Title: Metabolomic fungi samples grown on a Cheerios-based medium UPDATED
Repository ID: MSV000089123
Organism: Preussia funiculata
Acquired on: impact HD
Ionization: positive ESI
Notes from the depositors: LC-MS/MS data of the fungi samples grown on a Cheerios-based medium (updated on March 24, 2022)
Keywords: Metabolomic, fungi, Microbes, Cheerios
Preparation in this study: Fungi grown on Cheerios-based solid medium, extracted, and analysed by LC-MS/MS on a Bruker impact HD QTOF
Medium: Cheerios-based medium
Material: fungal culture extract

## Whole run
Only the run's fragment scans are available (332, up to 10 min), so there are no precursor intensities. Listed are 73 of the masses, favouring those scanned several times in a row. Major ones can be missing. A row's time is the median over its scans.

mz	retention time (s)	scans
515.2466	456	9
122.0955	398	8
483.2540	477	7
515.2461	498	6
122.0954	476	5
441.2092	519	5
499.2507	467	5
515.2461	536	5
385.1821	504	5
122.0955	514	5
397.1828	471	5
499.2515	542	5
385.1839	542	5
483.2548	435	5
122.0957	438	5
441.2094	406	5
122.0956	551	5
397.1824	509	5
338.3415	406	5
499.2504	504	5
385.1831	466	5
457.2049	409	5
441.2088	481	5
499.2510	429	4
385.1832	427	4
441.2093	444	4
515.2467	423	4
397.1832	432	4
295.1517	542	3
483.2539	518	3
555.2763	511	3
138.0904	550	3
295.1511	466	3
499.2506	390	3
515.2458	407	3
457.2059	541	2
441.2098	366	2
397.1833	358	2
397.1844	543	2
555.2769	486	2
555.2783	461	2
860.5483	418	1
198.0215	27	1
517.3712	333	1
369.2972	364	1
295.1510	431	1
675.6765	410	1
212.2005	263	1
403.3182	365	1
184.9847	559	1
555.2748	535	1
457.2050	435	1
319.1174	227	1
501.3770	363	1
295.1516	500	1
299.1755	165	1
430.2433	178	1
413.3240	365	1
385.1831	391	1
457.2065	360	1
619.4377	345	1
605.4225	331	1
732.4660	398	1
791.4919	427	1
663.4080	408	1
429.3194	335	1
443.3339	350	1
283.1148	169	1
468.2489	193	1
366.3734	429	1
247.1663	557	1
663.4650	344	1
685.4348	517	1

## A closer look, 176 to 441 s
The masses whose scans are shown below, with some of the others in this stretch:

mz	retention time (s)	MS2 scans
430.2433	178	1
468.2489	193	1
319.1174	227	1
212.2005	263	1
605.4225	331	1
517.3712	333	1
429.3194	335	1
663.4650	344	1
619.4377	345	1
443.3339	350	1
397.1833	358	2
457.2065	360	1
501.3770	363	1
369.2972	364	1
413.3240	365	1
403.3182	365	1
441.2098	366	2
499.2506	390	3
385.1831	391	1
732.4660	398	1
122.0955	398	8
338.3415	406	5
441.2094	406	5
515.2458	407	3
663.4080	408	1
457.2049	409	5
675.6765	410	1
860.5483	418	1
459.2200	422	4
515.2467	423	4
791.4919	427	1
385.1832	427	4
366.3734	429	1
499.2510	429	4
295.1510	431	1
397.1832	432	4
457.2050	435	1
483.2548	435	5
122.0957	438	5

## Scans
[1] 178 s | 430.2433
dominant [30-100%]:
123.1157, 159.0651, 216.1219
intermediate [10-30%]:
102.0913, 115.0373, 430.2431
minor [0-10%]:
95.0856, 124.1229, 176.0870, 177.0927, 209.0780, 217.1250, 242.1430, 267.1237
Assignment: [M+H]+ of C21H35NO8, probably COC(=O)CCC(=O)OCCN1C(C)(C)CC(OC(=O)CCC(=O)OC)CC1(C)C. Estimated probability 0.77. Likely class: Carboxylic acids and derivatives.
Chance of each structure for C21H35NO8 [M+H]+: COC(=O)CCC(=O)OCCN1C(C)(C)CC(OC(=O)CCC(=O)OC)CC1(C)C: 0.77; other: 0.23

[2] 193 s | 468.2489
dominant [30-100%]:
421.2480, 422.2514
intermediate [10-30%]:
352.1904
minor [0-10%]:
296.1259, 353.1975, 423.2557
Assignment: Assigned ions: 352.1904 C22H26NO3+, 296.1259 C18H18NO3+. Ion C26H34N3O5+, likely [M+H]+ of C26H33N3O5; structure open.

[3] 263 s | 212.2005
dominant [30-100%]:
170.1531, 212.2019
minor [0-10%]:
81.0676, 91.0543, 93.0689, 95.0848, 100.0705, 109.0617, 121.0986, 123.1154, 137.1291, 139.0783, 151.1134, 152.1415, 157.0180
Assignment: Ion C13H26NO+, likely [M+H]+ of C13H25NO; structure open. Estimated probability 0.88.
Chance of each structure for C13H25NO [M+H]+: N-Ethyl-4-menthane-3-carboxamide, CCNC(=O)C1CC(C)CCC1C(C)C: 0.13; 3-propan-2-yl-3-azaspiro[5.5]undecan-9-ol, CC(C)N1CCC2(CCC(O)CC2)CC1: 0.04; other: 0.83

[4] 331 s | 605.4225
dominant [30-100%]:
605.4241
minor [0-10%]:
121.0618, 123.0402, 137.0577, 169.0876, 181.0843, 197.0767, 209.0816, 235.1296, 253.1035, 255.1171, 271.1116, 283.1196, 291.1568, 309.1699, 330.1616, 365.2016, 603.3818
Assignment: Tentatively Polidocanol, CCCCCCCCCCCCOCCOCCOCCOCCOCCOCCOCCOCCOCCO or a related isomer (C30H62O10, [M+Na]+). This ion alone may not settle the call. Estimated probability 0.51.

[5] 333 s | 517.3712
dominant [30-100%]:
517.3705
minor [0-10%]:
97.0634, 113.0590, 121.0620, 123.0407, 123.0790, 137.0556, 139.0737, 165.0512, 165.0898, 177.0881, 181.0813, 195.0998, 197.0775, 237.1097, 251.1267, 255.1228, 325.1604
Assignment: Ion formula probably C26H54NaO8+. This ion alone may not settle the call. Estimated probability 0.60.

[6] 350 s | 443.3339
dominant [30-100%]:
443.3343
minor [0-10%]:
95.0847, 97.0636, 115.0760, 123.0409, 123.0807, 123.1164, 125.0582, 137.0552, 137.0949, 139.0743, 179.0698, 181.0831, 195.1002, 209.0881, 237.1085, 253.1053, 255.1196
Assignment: By mass alone: 123.1164 C9H15+, 123.0807 C8H11O+, 115.0760 C6H11O2+.

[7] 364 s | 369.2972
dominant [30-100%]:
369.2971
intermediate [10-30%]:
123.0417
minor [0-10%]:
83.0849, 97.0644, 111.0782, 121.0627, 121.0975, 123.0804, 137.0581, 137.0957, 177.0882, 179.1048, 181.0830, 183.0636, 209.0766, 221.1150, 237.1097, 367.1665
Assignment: By mass alone: 83.0849 C6H11+.

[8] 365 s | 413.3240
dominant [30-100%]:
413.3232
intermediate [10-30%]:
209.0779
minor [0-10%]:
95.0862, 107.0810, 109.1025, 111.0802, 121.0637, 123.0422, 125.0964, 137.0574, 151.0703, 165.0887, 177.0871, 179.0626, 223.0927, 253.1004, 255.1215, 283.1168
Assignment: By mass alone: 125.0964 C8H13O+, 107.0810 C3H11N2O2+, 95.0862 C7H11+.

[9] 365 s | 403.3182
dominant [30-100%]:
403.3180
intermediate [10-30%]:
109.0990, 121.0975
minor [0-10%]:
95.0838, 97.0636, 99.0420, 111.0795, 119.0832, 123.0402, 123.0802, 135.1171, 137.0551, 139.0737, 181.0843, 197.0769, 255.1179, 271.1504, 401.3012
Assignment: Ion formula probably C24H44NaO3+. Estimated probability 0.58.
Chance of each structure for C24H44O3 [M+Na]+: 2-butoxyethyl octadeca-9,12-dienoate, CCCCCC=CCC=CCCCCCCCC(=O)OCCOCCCC: 0.40; other: 0.60

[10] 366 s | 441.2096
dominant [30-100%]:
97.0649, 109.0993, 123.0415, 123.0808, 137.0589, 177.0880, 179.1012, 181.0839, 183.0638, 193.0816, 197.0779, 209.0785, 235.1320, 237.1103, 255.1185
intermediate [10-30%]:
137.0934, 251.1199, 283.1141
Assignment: Ion C20H34NaO9+, likely [M+Na]+ of C20H34O9; structure open. This scan alone may not settle the call. Estimated probability 0.73.

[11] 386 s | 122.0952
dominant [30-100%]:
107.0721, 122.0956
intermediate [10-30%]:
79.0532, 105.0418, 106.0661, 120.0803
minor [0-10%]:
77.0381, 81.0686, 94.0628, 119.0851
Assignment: Ion C8H12N+, likely [M+H]+ of C8H11N; structure open. Estimated probability 0.89.
Chance of each structure for C8H11N [M+H]+: 2,4,6-Trimethylpyridine, Cc1cc(C)nc(C)c1: 0.21; 3,5-Xylidine, Cc1cc(C)cc(N)c1: 0.04; 2,3-Xylidine, Cc1cccc(N)c1C: 0.03; 2,4-Dimethylaniline, Cc1ccc(N)c(C)c1: 0.03; other: 0.69

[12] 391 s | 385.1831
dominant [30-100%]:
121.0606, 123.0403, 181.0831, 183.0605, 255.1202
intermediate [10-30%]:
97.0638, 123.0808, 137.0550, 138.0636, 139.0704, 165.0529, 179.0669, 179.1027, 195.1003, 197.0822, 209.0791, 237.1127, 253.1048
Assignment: By mass alone: 123.0808 C8H11O+.

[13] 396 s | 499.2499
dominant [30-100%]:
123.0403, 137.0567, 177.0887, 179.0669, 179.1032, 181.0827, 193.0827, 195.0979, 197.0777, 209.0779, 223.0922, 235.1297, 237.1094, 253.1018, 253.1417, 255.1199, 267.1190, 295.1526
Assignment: Formula candidates: C23H40NaO10+ 0.11.

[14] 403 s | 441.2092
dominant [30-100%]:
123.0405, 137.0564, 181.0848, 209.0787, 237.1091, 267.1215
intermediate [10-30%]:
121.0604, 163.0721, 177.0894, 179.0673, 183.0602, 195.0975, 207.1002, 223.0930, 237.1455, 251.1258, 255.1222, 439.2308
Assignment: Ion C20H34NaO9+, likely [M+Na]+ of C20H34O9; structure open. This scan alone may not settle the call. Estimated probability 0.80.

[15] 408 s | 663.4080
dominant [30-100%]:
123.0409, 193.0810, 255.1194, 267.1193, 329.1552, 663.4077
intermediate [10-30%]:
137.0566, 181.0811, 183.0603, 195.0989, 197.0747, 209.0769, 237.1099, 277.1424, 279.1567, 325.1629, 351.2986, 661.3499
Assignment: Ion C35H60NaO10+, likely [M+Na]+ of C35H60O10; structure open. This scan alone may not settle the call. Estimated probability 0.72.

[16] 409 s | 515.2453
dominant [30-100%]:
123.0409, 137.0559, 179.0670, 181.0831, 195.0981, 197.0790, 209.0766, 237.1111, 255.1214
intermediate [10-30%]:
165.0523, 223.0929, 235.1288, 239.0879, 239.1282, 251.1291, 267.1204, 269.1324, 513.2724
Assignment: Ion formula probably C21H35N6O9+. This spectrum alone may not be enough to confirm it. Estimated probability 0.75.

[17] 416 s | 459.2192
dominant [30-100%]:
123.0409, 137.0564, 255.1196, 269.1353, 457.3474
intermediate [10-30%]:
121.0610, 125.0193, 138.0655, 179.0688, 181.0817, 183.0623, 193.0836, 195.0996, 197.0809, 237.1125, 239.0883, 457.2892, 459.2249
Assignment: Likely magnesium adduct ion: MgC16H38N3O8Cl+. Estimated probability 0.85.

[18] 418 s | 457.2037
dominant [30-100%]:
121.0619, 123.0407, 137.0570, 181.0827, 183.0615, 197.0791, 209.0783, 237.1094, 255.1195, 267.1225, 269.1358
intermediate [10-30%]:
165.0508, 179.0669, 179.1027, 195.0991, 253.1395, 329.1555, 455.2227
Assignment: Ion C20H34NaO10+, likely [M+Na]+ of C20H34O10; structure open. This scan alone may not settle the call. Estimated probability 0.75.

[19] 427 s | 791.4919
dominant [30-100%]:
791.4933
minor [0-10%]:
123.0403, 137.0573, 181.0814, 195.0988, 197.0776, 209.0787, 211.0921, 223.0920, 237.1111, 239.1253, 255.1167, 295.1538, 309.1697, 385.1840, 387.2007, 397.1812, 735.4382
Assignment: Ion formula probably C42H72NaO12+. This scan alone may not settle the call. Estimated probability 0.68.

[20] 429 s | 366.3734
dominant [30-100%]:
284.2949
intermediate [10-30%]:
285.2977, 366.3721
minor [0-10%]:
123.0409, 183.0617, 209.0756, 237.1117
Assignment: Ion C24H48NO+, likely [M+H]+ of C24H47NO; structure open. This scan alone may not settle the call. Estimated probability 0.77.

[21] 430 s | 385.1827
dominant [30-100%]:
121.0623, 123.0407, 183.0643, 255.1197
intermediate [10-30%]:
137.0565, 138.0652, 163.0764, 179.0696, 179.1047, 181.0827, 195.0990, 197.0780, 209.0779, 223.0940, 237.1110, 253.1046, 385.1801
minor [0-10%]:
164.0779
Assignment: Ion formula probably C17H30NaO8+. Estimated probability 0.60.

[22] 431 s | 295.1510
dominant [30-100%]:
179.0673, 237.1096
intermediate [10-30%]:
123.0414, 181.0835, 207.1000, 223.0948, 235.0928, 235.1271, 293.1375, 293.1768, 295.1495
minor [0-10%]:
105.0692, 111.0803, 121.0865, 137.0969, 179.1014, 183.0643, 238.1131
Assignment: Assigned ions: 235.0928 C11H16NaO4+, 137.0969 C9H13O+, 111.0803 C7H11O+. Ion formula probably C14H24NaO5+. Estimated probability 0.80.
Chance of each structure for C14H24O5 [M+Na]+: 1,2-bis[(4S)-2,2-dimethyl-1,3-dioxolan-4-yl]but-3-en-2-ol, C=CC(O)(CC1COC(C)(C)O1)C1COC(C)(C)O1: 0.15; other: 0.85

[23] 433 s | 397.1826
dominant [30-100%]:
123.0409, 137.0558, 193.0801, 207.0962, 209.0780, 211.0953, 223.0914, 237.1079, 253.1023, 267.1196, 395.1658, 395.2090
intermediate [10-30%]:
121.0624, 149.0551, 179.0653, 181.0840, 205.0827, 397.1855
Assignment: Ion C18H30NaO8+, likely [M+Na]+ of C18H30O8; structure open. This scan alone may not settle the call. Estimated probability 0.84.

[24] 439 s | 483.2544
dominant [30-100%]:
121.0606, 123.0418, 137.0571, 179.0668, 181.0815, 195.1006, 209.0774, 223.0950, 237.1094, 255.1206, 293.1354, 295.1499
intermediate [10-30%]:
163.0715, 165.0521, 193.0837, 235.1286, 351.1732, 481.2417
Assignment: Ion formula probably C23H40NaO9+. This scan alone may not settle the call. Estimated probability 0.69.

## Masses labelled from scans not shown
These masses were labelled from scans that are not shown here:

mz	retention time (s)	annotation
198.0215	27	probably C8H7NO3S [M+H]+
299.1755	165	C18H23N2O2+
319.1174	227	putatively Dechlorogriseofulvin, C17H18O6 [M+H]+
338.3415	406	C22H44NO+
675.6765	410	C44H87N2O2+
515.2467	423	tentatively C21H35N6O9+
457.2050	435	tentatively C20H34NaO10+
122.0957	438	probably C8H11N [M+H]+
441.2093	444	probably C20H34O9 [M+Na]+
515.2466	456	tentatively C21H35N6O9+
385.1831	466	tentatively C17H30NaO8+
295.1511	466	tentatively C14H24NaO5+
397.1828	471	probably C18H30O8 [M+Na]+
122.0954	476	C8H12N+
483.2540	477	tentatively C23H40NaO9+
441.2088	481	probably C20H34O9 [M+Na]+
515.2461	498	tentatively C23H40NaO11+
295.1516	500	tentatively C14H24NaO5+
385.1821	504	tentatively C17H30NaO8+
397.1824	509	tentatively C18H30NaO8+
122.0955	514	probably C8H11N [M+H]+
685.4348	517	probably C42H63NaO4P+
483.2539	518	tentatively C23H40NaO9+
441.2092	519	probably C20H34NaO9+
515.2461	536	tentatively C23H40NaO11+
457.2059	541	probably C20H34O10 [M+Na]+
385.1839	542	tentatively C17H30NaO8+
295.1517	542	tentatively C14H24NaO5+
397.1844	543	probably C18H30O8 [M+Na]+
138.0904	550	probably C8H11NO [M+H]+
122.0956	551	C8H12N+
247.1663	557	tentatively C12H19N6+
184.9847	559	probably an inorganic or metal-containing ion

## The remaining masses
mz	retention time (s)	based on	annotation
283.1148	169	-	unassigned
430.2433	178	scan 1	likely COC(=O)CCC(=O)OCCN1C(C)(C)CC(OC(=O)CCC(=O)OC)CC1(C)C, C21H35NO8 [M+H]+, usually a lab contaminant
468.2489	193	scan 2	probably C26H33N3O5 [M+H]+
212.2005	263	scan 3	probably C13H25NO [M+H]+
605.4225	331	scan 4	tentatively Polidocanol or an isomer, C30H62O10 [M+Na]+, usually a lab contaminant
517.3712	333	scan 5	tentatively C26H54NaO8+
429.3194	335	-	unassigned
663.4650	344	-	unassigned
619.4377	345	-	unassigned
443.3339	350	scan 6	unassigned
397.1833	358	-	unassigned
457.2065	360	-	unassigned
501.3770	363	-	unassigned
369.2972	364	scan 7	unassigned
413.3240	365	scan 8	unassigned
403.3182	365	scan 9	tentatively C24H44NaO3+
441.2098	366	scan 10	probably C20H34O9 [M+Na]+
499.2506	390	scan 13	unassigned
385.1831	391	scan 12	unassigned
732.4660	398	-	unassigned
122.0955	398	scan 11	probably C8H11N [M+H]+
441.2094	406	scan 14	probably C20H34O9 [M+Na]+
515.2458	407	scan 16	tentatively C21H35N6O9+
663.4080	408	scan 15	probably C35H60O10 [M+Na]+
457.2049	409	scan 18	probably C20H34O10 [M+Na]+
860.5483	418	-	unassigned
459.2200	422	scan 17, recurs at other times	probably a magnesium adduct ion (perhaps background, or a peak's tail)
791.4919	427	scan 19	tentatively C42H72NaO12+
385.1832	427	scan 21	tentatively C17H30NaO8+
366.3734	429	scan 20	probably C24H47NO [M+H]+
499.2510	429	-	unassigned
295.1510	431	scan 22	tentatively C14H24NaO5+
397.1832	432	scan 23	probably C18H30O8 [M+Na]+
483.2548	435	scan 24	tentatively C23H40NaO9+
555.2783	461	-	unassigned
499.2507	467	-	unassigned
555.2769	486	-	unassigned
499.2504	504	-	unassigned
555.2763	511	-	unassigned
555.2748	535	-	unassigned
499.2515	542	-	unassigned